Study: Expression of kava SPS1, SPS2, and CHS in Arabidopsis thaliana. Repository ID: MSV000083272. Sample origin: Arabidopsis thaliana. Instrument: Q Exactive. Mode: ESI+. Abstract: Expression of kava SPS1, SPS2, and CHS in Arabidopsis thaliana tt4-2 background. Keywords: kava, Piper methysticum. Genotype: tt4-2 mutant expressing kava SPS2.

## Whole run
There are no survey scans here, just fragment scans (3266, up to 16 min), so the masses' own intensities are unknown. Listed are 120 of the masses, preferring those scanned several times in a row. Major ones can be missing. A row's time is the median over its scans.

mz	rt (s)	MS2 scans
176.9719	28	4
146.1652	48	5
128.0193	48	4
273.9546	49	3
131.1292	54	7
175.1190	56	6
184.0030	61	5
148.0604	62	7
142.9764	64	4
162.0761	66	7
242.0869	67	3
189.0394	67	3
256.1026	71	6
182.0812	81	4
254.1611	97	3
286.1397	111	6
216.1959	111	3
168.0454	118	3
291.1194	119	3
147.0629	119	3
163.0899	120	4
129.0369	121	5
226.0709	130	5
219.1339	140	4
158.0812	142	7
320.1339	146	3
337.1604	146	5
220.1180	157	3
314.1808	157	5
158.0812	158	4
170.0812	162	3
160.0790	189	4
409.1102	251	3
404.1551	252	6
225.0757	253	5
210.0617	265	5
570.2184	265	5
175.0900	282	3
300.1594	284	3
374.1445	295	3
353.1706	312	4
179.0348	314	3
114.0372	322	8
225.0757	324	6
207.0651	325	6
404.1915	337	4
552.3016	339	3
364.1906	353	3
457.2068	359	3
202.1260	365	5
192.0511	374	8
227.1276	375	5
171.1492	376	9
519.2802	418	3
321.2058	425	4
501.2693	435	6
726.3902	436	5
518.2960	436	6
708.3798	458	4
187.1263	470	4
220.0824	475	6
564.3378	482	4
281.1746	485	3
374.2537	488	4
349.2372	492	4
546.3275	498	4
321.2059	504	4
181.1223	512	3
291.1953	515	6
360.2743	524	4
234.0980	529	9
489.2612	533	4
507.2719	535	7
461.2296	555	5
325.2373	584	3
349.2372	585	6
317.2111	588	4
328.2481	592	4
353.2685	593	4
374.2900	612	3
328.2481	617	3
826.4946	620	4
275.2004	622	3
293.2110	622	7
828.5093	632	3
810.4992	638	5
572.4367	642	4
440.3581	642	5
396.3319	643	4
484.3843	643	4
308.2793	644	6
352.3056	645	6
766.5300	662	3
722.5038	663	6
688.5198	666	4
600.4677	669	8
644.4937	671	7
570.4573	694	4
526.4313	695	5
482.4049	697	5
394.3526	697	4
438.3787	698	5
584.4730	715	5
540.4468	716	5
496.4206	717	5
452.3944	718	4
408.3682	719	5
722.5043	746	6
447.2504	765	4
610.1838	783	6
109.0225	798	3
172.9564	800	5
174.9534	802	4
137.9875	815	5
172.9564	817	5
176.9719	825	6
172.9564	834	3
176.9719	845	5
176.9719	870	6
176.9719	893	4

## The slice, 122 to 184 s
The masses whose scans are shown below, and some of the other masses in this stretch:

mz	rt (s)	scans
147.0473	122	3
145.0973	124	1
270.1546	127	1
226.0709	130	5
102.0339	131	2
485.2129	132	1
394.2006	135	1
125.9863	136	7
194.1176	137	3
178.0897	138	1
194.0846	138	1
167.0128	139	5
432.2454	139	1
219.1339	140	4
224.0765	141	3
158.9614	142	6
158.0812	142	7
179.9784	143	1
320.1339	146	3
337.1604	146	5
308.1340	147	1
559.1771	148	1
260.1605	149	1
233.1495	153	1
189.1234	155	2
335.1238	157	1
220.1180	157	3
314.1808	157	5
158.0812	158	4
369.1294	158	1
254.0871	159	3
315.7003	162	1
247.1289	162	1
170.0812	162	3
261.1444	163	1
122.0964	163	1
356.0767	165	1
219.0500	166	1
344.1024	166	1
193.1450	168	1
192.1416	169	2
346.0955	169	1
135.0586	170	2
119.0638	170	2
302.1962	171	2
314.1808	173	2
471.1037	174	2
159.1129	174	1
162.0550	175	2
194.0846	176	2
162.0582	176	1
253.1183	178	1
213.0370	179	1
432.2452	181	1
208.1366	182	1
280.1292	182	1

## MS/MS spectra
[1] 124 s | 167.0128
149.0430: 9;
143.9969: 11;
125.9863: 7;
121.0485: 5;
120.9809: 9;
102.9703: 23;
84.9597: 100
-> Likely inorganic or metal-containing ion. (p = 0.80)

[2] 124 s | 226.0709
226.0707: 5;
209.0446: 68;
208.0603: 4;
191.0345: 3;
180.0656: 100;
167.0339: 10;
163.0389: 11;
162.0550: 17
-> Tentatively 3-carboxytyrosine, NC(Cc1ccc(O)c(C(=O)O)c1)C(=O)O (C10H11NO5, [M+H]+). (p = 0.56). Class: Carboxylic acids and derivatives.
Candidates for C10H11NO5 [M+H]+, with the chance of each: 3-carboxytyrosine, NC(Cc1ccc(O)c(C(=O)O)c1)C(=O)O, p=0.56; not listed, p=0.44
Peak formulas, by exact mass: 226.0707: C10H12NO5+ (precursor); 209.0446: C10H9O5+ (loss of NH3); 208.0603: C10H10NO4+ (loss of H2O); 180.0656: C9H10NO3+ (loss of CH2O2); 167.0339: C8H7O4+ (loss of C2H5NO); 163.0389: C9H7O3+ (loss of CH5NO2); 162.0550: C9H8NO2+ (loss of CH2O2 + H2O)

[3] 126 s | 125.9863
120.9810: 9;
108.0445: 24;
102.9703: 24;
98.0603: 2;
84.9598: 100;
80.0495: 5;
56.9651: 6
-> Reads as calcium adduct ion (CaC3H4NO2+). (p = 0.65)

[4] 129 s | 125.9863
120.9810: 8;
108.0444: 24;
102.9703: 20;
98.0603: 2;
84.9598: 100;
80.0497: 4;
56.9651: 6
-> Reads as calcium adduct ion (CaC3H4NO2+). (p = 0.65)

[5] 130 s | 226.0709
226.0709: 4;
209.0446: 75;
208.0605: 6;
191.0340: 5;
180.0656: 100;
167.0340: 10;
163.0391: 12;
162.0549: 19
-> Tentatively 3-carboxytyrosine, NC(Cc1ccc(O)c(C(=O)O)c1)C(=O)O (C10H11NO5, [M+H]+). (p = 0.56). Class: Carboxylic acids and derivatives.
Candidates for C10H11NO5 [M+H]+, with the chance of each: 3-carboxytyrosine, NC(Cc1ccc(O)c(C(=O)O)c1)C(=O)O, p=0.56; not listed, p=0.44
Peak formulas, by exact mass: 226.0709: C10H12NO5+ (precursor); 209.0446: C10H9O5+ (loss of NH3); 208.0605: C10H10NO4+ (loss of H2O); 191.0340: C10H7O4+ (loss of H2O + NH3); 180.0656: C9H10NO3+ (loss of CH2O2); 167.0340: C8H7O4+ (loss of C2H5NO); 163.0391: C9H7O3+ (loss of CH5NO2); 162.0549: C9H8NO2+ (loss of CH2O2 + H2O)

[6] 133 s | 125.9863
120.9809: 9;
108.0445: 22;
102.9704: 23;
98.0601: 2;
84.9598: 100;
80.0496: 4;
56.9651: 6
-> Reads as calcium adduct ion (CaC3H4NO2+). (p = 0.65)

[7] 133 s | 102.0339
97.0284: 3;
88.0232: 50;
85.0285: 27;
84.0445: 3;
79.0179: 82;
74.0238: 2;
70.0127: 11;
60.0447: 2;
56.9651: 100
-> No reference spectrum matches. No confident formula.

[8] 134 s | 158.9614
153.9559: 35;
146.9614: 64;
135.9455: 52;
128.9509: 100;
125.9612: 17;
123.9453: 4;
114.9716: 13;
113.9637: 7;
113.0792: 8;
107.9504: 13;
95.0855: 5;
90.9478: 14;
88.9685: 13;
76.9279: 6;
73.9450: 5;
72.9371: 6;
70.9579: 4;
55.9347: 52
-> Likely salt cluster ion. (p = 0.80)

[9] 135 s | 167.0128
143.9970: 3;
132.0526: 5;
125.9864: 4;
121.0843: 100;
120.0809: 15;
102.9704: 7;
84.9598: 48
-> Likely inorganic or metal-containing ion. A better scan would help confirm this. (p = 0.78)

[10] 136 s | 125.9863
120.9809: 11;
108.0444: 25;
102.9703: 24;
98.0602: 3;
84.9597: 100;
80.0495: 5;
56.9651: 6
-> Reads as calcium adduct ion (CaC3H4NO2+). (p = 0.65)

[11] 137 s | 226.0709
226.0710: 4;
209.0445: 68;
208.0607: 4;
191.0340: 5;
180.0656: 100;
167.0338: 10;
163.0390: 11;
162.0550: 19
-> Tentatively 3-carboxytyrosine, NC(Cc1ccc(O)c(C(=O)O)c1)C(=O)O (C10H11NO5, [M+H]+). (p = 0.56). Class: Carboxylic acids and derivatives.
Candidates for C10H11NO5 [M+H]+, with the chance of each: 3-carboxytyrosine, NC(Cc1ccc(O)c(C(=O)O)c1)C(=O)O, p=0.56; not listed, p=0.44
Peak formulas, by exact mass: 226.0710: C10H12NO5+ (precursor); 209.0445: C10H9O5+ (loss of NH3); 191.0340: C10H7O4+ (loss of H2O + NH3); 180.0656: C9H10NO3+ (loss of CH2O2); 167.0338: C8H7O4+ (loss of C2H5NO); 163.0390: C9H7O3+ (loss of CH5NO2); 162.0550: C9H8NO2+ (loss of CH2O2 + H2O)

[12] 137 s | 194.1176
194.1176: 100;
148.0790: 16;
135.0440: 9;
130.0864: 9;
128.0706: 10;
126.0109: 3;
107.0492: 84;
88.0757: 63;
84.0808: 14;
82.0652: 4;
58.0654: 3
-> Tentatively 2-(morpholin-4-ylmethyl)phenol, Oc1ccccc1CN1CCOCC1 (C11H15NO2, [M+H]+). (p = 0.64).
Candidates for C11H15NO2 [M+H]+, with the chance of each: 2-(morpholin-4-ylmethyl)phenol, Oc1ccccc1CN1CCOCC1, p=0.64; N-[(2-hydroxyphenyl)methyl]butanamide, CCCC(=O)NCc1ccccc1O, p=0.05; N-[(2-hydroxyphenyl)methyl]-2-methylpropanamide, CC(C)C(=O)NCc1ccccc1O, p=0.03; not listed, p=0.28
Peak formulas, by exact mass: 194.1176: C11H16NO2+ (precursor); 135.0440: C8H7O2+ (loss of C3H9N); 130.0864: C6H12NO2+ (loss of C5H4); 128.0706: C6H10NO2+ (loss of C5H6); 107.0492: C7H7O+ (loss of C4H9NO); 88.0757: C4H10NO+; 84.0808: C5H10N+; 82.0652: C5H8N+

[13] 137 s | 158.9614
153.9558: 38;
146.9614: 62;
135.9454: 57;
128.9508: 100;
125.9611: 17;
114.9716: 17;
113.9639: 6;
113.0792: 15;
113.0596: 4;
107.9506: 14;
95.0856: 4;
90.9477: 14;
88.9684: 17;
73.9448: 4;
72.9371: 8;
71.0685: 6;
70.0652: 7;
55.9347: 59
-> Likely salt cluster ion. (p = 0.80)

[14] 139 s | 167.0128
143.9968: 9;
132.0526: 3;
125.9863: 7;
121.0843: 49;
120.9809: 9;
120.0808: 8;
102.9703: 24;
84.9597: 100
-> Likely inorganic or metal-containing ion. A better scan would help confirm this. (p = 0.78)

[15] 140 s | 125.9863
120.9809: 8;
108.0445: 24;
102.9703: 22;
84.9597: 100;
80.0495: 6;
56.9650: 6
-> Reads as calcium adduct ion (CaC3H4NO2+). (p = 0.65)

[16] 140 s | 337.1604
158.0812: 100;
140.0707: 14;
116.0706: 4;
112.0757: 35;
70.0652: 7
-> Ion C13H25N2O8+, likely [M+NH4]+ of C13H21NO8; structure open. (p = 0.89). Class: Carboxylic acids and derivatives.
Candidates for C13H21NO8 [M+NH4]+, with the chance of each: CC(=O)N1CCCC1C(=O)OC1OC(CO)C(O)C(O)C1O (in silico), p=0.16; not listed, p=0.84
Peak formulas, by exact mass: 158.0812: C7H12NO3+; 140.0707: C7H10NO2+; 116.0706: C5H10NO2+; 112.0757: C6H10NO+; 70.0652: C4H8N+

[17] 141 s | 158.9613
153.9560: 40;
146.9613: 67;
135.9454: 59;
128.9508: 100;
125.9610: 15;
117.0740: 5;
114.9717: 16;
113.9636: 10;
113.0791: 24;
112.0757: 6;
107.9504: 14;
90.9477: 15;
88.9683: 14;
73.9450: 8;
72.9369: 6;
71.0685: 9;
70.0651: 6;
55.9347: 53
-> Likely salt cluster ion. (p = 0.80)

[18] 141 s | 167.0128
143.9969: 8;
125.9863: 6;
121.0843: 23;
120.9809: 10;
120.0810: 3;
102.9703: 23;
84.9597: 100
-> Likely inorganic or metal-containing ion. A better scan would help confirm this. (p = 0.78)

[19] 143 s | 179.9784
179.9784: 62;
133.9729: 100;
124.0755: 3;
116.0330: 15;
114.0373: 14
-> Ion formula probably C4H6NO3S2+. (p = 0.60).
Peak formulas, by exact mass: 179.9784: C4H6NO3S2+ (precursor); 133.9729: C3H4NOS2+ (loss of CH2O2)

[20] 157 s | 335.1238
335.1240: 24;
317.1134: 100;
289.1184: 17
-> Ion C16H19N2O6+, likely [M+H]+ of C16H18N2O6; structure open. A better scan would help confirm this. (p = 0.77).
Candidates for C16H18N2O6 [M+H]+, with the chance of each: O=C1C2C3C=CC(C2C(=O)N1CCO)C1C(=O)N(CCO)C(=O)C31, p=0.12; O=C(O)CCC(NC(Cc1c[nH]c2ccccc12)C(=O)O)C(=O)O, p=0.05; O=C1C=C(N2CCCC2C(=O)O)C(=O)C=C1N1CCCC1C(=O)O, p=0.04; not listed, p=0.79
Peak formulas, by exact mass: 335.1240: C16H19N2O6+ (precursor); 317.1134: C16H17N2O5+ (loss of H2O); 289.1184: C15H17N2O4+ (loss of CH2O2)

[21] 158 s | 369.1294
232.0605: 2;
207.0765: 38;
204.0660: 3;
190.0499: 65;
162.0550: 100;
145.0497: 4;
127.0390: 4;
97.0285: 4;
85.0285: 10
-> Ion C16H21N2O8+, likely [M+H]+ of C16H20N2O8; structure open. (p = 0.71).
Peak formulas, by exact mass: 207.0765: C10H11N2O3+; 190.0499: C10H8NO3+; 162.0550: C9H8NO2+; 145.0497: C6H9O4+; 127.0390: C6H7O3+; 85.0285: C4H5O2+

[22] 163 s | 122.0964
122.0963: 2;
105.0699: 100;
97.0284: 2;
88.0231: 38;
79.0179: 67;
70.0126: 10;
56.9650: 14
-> The ion is C8H12N+. Some main peaks are unassigned, so the spectrum may be mixed.

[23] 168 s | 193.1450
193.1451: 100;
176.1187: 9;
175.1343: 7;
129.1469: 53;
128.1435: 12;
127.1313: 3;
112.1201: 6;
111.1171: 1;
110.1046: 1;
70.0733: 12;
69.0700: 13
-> The ion is C9H22NOS+. The selected precursor is its M+1 isotope peak.

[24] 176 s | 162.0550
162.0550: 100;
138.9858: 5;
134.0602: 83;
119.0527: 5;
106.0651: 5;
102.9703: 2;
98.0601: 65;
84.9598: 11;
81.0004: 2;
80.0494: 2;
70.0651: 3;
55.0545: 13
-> The ion is C9H8NO2+.

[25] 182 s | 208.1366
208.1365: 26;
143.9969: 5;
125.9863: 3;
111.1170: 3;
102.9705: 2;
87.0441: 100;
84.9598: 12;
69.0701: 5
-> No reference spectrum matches. Ranked ion formulas (unconfirmed): C9H22NO2S+, score 0.57. If C9H22NO2S+: fragments: 87.0441 C4H7O2+, 69.0701 C5H9+.

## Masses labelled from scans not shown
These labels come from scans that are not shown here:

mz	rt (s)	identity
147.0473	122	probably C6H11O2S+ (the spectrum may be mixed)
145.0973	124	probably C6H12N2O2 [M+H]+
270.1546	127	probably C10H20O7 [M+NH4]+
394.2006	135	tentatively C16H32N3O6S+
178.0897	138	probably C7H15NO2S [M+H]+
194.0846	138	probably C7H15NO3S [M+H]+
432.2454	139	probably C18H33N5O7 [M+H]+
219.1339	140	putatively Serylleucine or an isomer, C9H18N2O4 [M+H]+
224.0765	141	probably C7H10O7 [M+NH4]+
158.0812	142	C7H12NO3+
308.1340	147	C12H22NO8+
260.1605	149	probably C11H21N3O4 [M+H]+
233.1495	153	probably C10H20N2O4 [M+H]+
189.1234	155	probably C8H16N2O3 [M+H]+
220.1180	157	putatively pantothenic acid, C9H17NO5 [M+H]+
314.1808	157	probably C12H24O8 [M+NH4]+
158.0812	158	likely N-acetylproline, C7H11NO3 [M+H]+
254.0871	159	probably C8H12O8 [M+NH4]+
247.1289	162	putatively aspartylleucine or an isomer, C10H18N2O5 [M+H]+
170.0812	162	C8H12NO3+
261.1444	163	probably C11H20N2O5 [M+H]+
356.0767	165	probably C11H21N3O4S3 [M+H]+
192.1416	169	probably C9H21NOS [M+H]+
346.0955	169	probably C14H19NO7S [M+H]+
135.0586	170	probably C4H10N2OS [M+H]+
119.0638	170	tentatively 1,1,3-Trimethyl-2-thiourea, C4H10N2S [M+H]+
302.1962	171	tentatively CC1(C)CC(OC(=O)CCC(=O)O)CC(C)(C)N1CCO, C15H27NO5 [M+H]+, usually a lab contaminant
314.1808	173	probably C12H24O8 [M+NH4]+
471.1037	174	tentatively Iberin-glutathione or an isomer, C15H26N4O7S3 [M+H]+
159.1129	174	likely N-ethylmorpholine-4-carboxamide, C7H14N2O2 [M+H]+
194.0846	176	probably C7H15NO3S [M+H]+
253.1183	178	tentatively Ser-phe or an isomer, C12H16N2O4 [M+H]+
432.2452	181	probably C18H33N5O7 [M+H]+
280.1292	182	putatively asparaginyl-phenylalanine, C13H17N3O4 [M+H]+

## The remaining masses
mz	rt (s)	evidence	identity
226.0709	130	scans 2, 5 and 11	tentatively 3-carboxytyrosine, C10H11NO5 [M+H]+
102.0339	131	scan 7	unassigned
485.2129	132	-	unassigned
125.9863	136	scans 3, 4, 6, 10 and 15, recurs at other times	probably a calcium adduct ion (perhaps background, or a peak's tail)
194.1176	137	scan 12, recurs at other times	tentatively 2-(morpholin-4-ylmethyl)phenol, C11H15NO2 [M+H]+ (perhaps background, or a peak's tail)
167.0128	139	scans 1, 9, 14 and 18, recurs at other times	probably an inorganic or metal-containing ion (perhaps background, or a peak's tail)
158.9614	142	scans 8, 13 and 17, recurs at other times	probably a salt cluster ion (perhaps background, or a peak's tail)
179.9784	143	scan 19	tentatively C4H6NO3S2+
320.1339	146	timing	probably [M+H]+ of the molecule that gives 337.1604 (C13H21NO8)
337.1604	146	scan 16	probably C13H21NO8 [M+NH4]+
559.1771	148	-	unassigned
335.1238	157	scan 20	probably C16H18N2O6 [M+H]+
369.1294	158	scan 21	probably C16H20N2O8 [M+H]+
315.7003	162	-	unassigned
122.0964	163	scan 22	probably C8H12N+ (the spectrum may be mixed)
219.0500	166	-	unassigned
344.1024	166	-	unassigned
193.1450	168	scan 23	perhaps an isotope peak of C9H22NOS+
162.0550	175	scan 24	probably C9H8NO2+
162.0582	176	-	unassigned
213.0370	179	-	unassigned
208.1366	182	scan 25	unassigned

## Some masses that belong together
- At 146 s, 2 masses probably come from one molecule, C13H21NO8: 337.1604 [M+NH4]+ and 320.1339 [M+H]+.